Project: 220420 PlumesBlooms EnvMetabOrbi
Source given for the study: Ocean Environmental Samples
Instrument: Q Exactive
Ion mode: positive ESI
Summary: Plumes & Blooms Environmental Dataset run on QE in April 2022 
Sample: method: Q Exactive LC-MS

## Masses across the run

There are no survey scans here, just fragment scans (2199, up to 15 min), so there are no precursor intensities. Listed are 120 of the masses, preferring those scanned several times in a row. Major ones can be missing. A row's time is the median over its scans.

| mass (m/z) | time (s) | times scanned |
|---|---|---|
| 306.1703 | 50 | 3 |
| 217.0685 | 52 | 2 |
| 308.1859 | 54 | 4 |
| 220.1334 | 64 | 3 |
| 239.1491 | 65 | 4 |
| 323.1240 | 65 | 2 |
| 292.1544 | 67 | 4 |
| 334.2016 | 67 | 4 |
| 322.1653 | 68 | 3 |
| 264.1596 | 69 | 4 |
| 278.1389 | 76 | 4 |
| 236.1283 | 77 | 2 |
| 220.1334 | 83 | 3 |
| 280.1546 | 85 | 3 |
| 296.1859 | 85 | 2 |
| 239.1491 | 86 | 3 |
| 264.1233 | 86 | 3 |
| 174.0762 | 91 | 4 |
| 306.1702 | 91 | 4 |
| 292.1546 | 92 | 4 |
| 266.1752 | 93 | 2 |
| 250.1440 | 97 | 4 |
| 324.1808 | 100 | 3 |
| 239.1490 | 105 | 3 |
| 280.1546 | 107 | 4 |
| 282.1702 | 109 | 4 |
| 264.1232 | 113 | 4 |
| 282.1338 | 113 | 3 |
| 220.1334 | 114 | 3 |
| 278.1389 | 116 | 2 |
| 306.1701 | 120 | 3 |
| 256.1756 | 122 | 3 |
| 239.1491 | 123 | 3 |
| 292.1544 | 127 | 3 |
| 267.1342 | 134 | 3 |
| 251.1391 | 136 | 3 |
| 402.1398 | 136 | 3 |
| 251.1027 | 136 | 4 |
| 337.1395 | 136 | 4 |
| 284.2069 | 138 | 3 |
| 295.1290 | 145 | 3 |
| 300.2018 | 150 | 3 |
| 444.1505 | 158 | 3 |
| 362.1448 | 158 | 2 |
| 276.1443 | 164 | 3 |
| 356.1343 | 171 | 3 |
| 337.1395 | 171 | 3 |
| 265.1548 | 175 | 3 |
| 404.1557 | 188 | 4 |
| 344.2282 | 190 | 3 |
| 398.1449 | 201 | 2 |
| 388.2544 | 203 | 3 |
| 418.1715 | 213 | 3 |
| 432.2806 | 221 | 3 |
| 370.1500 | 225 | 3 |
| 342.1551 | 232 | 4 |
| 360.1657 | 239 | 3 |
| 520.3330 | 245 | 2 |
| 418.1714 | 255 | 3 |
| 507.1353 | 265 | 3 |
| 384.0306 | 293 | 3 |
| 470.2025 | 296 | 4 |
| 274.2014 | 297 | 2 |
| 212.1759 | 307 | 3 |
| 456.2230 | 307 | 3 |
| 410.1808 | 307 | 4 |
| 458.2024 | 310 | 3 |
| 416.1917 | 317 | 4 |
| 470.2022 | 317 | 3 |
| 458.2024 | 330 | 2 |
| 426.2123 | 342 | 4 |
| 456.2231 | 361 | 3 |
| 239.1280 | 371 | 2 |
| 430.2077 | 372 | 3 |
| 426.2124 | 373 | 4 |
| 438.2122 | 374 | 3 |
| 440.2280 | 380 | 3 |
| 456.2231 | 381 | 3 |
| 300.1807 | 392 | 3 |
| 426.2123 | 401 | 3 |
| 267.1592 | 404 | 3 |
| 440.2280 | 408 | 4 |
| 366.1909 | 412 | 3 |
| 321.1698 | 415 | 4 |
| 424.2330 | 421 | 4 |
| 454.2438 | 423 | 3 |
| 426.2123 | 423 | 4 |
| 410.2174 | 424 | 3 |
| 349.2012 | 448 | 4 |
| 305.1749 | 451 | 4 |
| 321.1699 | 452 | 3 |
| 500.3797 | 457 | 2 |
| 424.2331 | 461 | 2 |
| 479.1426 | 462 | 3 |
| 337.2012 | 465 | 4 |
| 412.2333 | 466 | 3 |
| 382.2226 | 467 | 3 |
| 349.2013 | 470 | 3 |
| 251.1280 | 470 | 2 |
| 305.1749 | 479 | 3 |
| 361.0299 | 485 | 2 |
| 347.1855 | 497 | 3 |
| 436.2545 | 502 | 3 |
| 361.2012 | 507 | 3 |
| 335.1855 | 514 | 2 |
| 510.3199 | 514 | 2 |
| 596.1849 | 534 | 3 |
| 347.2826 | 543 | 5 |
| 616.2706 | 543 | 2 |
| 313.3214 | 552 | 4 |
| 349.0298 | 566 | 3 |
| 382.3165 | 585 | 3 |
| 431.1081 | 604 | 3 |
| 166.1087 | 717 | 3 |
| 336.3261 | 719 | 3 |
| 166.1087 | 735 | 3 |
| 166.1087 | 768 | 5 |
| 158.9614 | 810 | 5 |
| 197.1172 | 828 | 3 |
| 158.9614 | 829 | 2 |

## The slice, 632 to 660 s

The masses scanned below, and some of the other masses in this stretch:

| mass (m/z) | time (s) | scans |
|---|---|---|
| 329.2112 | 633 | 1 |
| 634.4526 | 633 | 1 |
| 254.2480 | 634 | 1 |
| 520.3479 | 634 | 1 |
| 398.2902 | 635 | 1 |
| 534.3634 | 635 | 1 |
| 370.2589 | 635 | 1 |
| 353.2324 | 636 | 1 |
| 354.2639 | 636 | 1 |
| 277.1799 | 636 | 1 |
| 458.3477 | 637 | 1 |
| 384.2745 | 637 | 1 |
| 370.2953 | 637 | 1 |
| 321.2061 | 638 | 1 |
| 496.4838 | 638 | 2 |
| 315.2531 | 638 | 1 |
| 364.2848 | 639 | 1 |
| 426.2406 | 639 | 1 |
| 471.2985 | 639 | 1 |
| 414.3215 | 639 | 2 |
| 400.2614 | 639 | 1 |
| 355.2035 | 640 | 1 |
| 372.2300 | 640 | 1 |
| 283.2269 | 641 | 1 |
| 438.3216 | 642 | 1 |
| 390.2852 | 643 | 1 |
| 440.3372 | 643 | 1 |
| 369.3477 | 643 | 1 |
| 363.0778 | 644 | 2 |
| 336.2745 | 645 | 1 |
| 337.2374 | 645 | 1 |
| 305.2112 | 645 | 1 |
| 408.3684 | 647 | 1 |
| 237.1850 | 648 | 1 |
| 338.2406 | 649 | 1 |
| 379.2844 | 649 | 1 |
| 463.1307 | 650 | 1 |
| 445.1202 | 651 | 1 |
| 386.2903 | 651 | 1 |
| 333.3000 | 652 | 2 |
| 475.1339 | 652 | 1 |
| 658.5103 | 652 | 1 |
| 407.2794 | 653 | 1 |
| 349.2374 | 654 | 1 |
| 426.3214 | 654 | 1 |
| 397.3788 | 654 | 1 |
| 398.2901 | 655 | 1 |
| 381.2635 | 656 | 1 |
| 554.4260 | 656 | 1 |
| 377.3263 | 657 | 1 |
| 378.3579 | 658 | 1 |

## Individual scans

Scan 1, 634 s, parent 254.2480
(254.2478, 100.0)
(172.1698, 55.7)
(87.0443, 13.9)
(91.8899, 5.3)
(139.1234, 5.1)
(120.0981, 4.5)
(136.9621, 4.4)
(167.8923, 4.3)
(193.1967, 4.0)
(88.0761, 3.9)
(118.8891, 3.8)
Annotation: Tentative composition C16H32NO+. (p = 0.65)

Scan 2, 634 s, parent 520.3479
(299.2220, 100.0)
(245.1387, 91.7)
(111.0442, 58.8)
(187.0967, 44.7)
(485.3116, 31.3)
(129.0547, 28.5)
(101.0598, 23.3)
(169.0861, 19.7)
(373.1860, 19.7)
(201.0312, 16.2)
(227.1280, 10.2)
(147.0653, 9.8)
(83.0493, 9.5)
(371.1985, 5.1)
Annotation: Likely formula C26H46O9 ([M+NH4]+, ion C26H50NO9+). (p = 0.99)

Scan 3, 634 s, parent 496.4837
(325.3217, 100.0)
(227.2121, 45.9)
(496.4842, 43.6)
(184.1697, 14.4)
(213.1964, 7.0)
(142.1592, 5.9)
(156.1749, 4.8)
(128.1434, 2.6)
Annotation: Likely formula C30H61N3O2 ([M+H]+, ion C30H62N3O2+). (p = 0.80)

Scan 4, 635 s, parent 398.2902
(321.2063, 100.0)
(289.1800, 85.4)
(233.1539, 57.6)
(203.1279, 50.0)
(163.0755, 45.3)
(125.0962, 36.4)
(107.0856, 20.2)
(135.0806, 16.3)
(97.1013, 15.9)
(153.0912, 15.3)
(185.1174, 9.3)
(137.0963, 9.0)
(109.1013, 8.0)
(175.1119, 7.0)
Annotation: Tentative composition C22H40NO5+. (p = 0.64)

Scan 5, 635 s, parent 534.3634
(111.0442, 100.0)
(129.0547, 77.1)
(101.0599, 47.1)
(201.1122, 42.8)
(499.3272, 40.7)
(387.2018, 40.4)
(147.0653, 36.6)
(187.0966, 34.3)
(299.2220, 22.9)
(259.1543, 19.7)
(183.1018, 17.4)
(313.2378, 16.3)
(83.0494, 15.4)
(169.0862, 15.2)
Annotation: Likely formula C27H48O9 ([M+NH4]+, ion C27H52NO9+). (p = 0.93)

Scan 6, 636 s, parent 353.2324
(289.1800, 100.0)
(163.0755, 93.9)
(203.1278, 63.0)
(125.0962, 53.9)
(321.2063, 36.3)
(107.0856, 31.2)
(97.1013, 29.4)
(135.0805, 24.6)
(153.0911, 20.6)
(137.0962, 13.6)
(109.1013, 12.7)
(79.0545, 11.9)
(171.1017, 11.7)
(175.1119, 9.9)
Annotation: The ion is C20H33O5+. (p = 1.00)

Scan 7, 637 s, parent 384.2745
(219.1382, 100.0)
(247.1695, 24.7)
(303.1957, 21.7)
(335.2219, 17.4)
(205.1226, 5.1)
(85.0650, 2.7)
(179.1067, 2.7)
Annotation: Likely formula C21H34O5 ([M+NH4]+, ion C21H38NO5+). Much of the strong signal is not assigned to this ion.

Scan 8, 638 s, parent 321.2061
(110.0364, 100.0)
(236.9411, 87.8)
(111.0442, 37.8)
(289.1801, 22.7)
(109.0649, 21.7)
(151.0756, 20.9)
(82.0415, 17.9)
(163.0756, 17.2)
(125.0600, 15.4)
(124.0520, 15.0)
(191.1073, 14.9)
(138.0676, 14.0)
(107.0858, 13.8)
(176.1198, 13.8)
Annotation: Mass differences fit CH4O to 289.1801. Likely formula C19H28O4 ([M+H]+, ion C19H29O4+). (p = 0.86)

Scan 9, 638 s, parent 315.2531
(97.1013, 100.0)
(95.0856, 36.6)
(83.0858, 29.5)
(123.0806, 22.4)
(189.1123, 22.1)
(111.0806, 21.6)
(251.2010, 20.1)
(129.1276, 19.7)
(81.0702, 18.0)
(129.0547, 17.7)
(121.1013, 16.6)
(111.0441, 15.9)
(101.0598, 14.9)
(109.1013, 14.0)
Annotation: Likely formula C18H34O4 ([M+H]+, ion C18H35O4+). (p = 0.95)

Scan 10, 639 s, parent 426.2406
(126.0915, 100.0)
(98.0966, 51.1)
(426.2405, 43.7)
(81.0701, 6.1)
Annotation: Small ions: 126.0915 C7H12NO+, 98.0966 C6H12N+, 81.0701 C6H9+. Candidate ion formulas, none certain: C22H37NO5P+, score 0.86; C27H33NNaO2+, score 0.08. If right, neutral C22H36NO5P, [M+H]+. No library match.

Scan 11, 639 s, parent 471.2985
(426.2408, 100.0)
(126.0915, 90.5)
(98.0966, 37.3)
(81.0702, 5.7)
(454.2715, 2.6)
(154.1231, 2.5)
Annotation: Mass differences fit C2H7N to 426.2408. Small ions: 126.0915 C7H12NO+, 98.0966 C6H12N+, 81.0702 C6H9+. Candidate ion formulas, none certain: C23H40FN4O5+, score 0.87; C24H44N2O5P+, score 0.08. If right, neutral C23H39FN4O5, [M+H]+. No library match.

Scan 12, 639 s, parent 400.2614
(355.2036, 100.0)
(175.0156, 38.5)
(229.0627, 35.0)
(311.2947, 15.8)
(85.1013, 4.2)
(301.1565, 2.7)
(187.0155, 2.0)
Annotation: Mass differences fit C2H7N to 355.2036. Candidate ion formulas, none certain: C21H39NO4P+, score 0.78. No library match.

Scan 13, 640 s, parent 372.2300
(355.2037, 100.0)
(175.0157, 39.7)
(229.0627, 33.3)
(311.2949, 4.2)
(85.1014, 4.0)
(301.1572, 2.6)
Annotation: The ion is C19H35NO4P+. This ion alone may not settle the call. (p = 0.92)

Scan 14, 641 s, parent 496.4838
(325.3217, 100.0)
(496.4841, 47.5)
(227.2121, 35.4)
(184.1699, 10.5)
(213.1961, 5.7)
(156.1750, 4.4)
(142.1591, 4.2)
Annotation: Likely formula C30H61N3O2 ([M+H]+, ion C30H62N3O2+). (p = 0.80)

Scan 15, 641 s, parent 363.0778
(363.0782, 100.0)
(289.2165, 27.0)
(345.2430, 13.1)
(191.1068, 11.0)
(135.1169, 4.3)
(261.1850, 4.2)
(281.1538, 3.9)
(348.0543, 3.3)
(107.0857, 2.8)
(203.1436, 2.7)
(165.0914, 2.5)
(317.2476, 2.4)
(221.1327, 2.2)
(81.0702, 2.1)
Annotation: Small ions: 135.1169 C10H15+, 107.0857 C8H11+, 81.0702 C6H9+. No confident formula. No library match.

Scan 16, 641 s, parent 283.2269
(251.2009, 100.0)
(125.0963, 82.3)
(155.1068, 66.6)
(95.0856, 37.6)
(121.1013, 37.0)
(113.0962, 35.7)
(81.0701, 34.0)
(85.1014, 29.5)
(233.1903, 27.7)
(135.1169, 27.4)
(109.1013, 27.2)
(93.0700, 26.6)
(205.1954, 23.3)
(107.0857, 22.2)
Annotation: Mass differences fit CH4O to 251.2009. Tentatively the lipid FA 16:2;O methyl ester (C17H30O3, [M+H]+). (p = 0.83)

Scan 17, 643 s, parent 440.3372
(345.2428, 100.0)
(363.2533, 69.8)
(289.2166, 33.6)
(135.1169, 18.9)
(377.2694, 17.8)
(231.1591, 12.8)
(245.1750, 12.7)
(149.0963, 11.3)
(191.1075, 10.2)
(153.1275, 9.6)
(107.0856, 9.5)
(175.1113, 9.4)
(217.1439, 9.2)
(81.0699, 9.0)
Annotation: Likely formula C25H42O5 ([M+NH4]+, ion C25H46NO5+). (p = 0.83)

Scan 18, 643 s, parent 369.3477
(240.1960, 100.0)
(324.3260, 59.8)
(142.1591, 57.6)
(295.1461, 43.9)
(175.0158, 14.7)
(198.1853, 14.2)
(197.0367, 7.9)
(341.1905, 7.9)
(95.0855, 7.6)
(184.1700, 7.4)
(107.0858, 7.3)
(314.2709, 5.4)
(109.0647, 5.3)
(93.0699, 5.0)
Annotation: Mass differences fit CH3NO to 324.3260. Likely formula C22H44N2O2 ([M+H]+, ion C22H45N2O2+). (p = 0.85)

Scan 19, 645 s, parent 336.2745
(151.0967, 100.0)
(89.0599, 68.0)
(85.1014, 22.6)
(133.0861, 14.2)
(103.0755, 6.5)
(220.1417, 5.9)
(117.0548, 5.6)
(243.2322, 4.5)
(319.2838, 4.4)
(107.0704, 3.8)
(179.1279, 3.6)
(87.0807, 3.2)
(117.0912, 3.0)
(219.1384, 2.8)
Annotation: Likely formula C17H34O5 ([M+NH4]+, ion C17H38NO5+). (p = 0.95).
Structure candidates for C17H34O5 [M+NH4]+, most likely first:
CCCCCCCCCCOCCOCCOCCOC=O (in silico) (0.17)
other (0.83)

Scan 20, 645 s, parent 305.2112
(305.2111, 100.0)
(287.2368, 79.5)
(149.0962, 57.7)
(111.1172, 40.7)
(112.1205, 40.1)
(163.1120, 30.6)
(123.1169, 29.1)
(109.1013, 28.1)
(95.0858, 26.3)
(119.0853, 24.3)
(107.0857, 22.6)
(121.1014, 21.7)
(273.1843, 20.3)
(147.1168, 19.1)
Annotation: Mass differences fit CH4O to 273.1843. The ion is C19H29O3+. (p = 1.00)

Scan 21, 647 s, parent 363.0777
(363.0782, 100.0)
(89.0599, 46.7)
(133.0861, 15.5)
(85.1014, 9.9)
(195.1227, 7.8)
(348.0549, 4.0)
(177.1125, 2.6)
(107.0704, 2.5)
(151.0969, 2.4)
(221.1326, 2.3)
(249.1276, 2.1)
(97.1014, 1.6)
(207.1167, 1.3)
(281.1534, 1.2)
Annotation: Small ions: 151.0969 C6H15O4+, 133.0861 C6H13O3+, 107.0704 C4H11O3+, 89.0599 C4H9O2+, 85.1014 C6H13+. Candidate ion formulas, none certain: C10H19O14+, score 0.80. If right, neutral C10H18O14, [M+H]+. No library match.

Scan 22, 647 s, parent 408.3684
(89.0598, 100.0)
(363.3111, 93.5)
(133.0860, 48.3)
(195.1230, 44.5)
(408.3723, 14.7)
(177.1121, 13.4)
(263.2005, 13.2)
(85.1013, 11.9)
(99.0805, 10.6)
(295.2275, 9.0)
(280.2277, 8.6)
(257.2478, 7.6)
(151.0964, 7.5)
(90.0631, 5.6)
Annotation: Mass differences fit C2H7N to 363.3111. Tentatively 2-[2-[2-(2-tetradecoxyethoxy)ethoxy]ethoxy]ethanol, CCCCCCCCCCCCCCOCCOCCOCCOCCO or a related isomer (C22H46O5, [M+NH4]+). (p = 0.68)

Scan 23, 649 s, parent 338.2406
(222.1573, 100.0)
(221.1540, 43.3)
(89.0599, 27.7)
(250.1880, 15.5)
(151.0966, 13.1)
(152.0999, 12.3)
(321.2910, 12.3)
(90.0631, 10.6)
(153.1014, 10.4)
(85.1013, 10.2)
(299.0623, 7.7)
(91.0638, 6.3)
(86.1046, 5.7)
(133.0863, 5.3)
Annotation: Tentative composition C20H33O4+. The selected precursor is its M+1 isotope peak.

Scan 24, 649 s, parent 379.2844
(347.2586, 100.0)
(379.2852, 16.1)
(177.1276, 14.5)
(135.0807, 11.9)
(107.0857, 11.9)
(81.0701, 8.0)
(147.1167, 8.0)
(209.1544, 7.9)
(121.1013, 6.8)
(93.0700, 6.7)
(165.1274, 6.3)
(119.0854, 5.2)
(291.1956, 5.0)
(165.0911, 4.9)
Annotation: Mass differences fit CH4O to 347.2586. Likely formula C23H38O4 ([M+H]+, ion C23H39O4+). (p = 0.84)

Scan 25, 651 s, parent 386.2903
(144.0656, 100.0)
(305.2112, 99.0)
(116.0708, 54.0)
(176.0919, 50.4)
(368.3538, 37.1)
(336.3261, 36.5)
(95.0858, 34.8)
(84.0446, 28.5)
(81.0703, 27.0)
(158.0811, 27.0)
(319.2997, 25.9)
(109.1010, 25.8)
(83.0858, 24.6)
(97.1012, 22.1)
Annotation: Likely formula C21H39NO5 ([M+H]+, ion C21H40NO5+). (p = 0.96).
Structure candidates for C21H39NO5 [M+H]+, most likely first:
dimethyl 2-(tetradecanoylamino)pentanedioate, CCCCCCCCCCCCCC(=O)NC(CCC(=O)OC)C(=O)OC (0.21)
other (0.79)

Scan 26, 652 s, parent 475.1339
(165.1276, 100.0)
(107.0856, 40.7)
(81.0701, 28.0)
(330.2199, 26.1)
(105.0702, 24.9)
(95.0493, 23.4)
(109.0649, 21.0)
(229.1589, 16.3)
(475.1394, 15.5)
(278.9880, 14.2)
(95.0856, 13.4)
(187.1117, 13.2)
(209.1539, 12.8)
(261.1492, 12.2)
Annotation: Small ions: 165.1276 C11H17O+, 107.0856 C8H11+, 105.0702 C8H9+, 95.0493 C6H7O+, 81.0701 C6H9+. No confident formula. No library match.

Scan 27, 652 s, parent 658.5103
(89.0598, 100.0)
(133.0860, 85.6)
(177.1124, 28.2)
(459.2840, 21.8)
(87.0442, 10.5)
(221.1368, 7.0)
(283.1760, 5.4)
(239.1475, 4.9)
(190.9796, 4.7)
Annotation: Likely formula C33H68O11 ([M+NH4]+, ion C33H72NO11+). (p = 0.78).
Structure candidates for C33H68O11 [M+NH4]+, most likely first:
C13-Alcohol-10-ethoxylate, CCCCCCCCCCCCCOCCOCCOCCOCCOCCOCCOCCOCCOCCOCCO (0.23)
CCCCCCCCCCCC(C)OCCOCCOCCOCCOCCOCCOCCOCCOCCOCCO (0.20)
CC(C)CCCCCCCCCCOCCOCCOCCOCCOCCOCCOCCOCCOCCOCCO (0.05)
other (0.52)

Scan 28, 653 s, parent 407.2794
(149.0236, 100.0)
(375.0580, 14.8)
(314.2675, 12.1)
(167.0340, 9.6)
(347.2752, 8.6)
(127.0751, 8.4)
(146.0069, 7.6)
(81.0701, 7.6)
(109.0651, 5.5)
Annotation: Tentative composition C24H39O5+. (p = 0.65)

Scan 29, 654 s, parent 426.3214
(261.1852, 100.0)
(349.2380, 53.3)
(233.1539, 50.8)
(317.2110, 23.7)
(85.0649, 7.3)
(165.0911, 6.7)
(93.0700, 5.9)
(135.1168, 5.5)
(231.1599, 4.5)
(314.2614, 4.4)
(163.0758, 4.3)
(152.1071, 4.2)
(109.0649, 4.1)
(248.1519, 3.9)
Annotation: Tentative composition C24H44NO5+.

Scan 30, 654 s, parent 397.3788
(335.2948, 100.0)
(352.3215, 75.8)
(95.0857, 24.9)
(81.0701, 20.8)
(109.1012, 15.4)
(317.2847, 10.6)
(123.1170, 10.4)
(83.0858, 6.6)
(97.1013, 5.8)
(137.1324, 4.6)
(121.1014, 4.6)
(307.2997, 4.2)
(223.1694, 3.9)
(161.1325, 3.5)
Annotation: Mass differences fit C2H7N to 352.3215. Tentative composition C24H49N2O2+. This ion alone may not settle the call. (p = 0.54)

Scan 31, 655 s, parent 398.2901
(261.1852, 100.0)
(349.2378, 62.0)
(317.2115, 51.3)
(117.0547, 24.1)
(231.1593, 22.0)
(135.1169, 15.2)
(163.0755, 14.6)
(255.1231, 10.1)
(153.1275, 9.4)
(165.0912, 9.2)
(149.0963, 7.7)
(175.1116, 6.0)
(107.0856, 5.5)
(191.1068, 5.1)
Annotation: Likely formula C22H36O5 ([M+NH4]+, ion C22H40NO5+). (p = 0.95)

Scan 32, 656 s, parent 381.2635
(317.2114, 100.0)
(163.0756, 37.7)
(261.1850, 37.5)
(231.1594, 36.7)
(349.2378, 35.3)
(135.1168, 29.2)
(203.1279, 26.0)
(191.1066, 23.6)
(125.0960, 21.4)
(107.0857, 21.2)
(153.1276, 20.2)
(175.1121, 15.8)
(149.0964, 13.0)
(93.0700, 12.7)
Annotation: Comes out with scan 31, and together they fit one molecule, C22H36O5, as [M+NH4]+ there and [M+H]+ here. So this ion is probably C22H37O5+.

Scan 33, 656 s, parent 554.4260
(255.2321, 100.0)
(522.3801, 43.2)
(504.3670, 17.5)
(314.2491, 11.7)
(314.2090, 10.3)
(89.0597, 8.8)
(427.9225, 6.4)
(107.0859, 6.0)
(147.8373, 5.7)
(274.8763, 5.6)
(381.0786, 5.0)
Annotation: Small ions: 107.0859 C8H11+, 89.0597 C4H9O2+. No confident formula. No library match.

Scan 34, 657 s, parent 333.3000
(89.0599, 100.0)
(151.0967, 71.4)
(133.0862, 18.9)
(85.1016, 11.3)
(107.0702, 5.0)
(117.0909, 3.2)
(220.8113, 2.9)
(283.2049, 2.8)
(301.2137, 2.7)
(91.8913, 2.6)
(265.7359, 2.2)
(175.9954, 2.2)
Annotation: Tentatively 2-[2-(2-tridecoxyethoxy)ethoxy]ethanol, CCCCCCCCCCCCCOCCOCCOCCO or a related isomer (C19H40O4, [M+H]+). (p = 0.61)

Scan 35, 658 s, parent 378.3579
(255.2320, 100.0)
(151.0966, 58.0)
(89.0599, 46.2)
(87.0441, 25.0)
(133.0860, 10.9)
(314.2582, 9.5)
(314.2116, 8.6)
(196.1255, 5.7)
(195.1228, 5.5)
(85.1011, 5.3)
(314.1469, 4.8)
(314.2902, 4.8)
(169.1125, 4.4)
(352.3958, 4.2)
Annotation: Likely formula C21H44O4 ([M+NH4]+, ion C21H48NO4+). (p = 0.90). Likely class: Organooxygen compounds.
Structure candidates for C21H44O4 [M+NH4]+, most likely first:
2-[2-(2-pentadecoxyethoxy)ethoxy]ethanol, CCCCCCCCCCCCCCCOCCOCCOCCO (0.51)
other (0.49)

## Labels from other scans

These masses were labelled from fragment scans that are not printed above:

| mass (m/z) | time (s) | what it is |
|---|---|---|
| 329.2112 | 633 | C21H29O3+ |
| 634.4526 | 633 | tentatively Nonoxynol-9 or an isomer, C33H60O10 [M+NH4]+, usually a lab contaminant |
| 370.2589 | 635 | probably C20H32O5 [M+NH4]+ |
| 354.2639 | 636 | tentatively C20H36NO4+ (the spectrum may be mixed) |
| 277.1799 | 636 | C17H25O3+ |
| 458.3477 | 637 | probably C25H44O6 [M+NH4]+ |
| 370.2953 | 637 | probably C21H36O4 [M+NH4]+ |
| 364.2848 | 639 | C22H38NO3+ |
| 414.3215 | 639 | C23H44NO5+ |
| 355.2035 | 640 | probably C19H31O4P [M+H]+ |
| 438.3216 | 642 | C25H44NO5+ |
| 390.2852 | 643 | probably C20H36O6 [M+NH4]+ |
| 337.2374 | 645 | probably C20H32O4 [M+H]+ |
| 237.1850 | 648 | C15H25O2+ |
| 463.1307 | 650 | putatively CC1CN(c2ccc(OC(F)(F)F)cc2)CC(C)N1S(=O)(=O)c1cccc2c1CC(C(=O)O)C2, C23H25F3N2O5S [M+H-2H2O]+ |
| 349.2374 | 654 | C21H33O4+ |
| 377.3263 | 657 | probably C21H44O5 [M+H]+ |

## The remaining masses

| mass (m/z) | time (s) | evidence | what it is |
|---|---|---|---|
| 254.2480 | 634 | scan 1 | tentatively C16H32NO+ |
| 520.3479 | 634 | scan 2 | probably C26H46O9 [M+NH4]+ |
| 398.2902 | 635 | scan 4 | tentatively C22H40NO5+ |
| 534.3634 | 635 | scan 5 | probably C27H48O9 [M+NH4]+ |
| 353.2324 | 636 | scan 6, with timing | probably [M+H]+ of the molecule that gives 370.2589 (C20H32O5) |
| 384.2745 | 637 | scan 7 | probably C21H34O5 [M+NH4]+ (the spectrum may be mixed) |
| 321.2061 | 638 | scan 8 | probably C19H28O4 [M+H]+ |
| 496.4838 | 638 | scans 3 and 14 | probably C30H61N3O2 [M+H]+ |
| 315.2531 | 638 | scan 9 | probably C18H34O4 [M+H]+ |
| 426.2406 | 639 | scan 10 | unassigned |
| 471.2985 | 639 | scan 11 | unassigned |
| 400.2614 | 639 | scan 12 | unassigned |
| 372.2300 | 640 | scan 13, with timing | probably [M+NH4]+ of the molecule that gives 355.2035 (C19H31O4P) |
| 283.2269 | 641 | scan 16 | tentatively FA 16:2;O methyl ester, C17H30O3 [M+H]+ |
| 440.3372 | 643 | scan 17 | probably C25H42O5 [M+NH4]+ |
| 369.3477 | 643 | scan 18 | probably C22H44N2O2 [M+H]+ |
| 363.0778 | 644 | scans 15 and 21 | unassigned |
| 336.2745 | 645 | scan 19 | probably C17H34O5 [M+NH4]+ |
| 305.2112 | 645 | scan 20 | C19H29O3+ |
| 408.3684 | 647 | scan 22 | tentatively 2-[2-[2-(2-tetradecoxyethoxy)ethoxy]ethoxy]ethanol or an isomer, C22H46O5 [M+NH4]+, usually a lab contaminant |
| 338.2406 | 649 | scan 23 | perhaps an isotope peak of C20H33O4+ |
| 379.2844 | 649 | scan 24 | probably C23H38O4 [M+H]+ |
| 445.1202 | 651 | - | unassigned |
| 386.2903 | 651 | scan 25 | probably C21H39NO5 [M+H]+ |
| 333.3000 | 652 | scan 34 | tentatively 2-[2-(2-tridecoxyethoxy)ethoxy]ethanol or an isomer, C19H40O4 [M+H]+, usually a lab contaminant |
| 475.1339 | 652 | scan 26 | unassigned |
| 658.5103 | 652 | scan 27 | probably C33H68O11 [M+NH4]+ |
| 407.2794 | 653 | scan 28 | tentatively C24H39O5+ |
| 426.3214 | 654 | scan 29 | tentatively C24H44NO5+ |
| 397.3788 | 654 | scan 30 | tentatively C24H49N2O2+ |
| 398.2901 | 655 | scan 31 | probably C22H36O5 [M+NH4]+ |
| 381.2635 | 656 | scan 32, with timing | probably [M+H]+ of the molecule that gives 398.2901 (C22H36O5) |
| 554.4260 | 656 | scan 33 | unassigned |
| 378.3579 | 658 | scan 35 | probably C21H44O4 [M+NH4]+ |

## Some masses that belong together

- At 635 s, 2 masses probably come from one molecule, C20H32O5: 370.2589 [M+NH4]+ and 353.2324 [M+H]+.
- At 640 s, 2 masses probably come from one molecule, C19H31O4P: 355.2035 [M+H]+ and 372.2300 [M+NH4]+.
- At 655 s, 2 masses probably come from one molecule, C22H36O5: 398.2901 [M+NH4]+ and 381.2635 [M+H]+.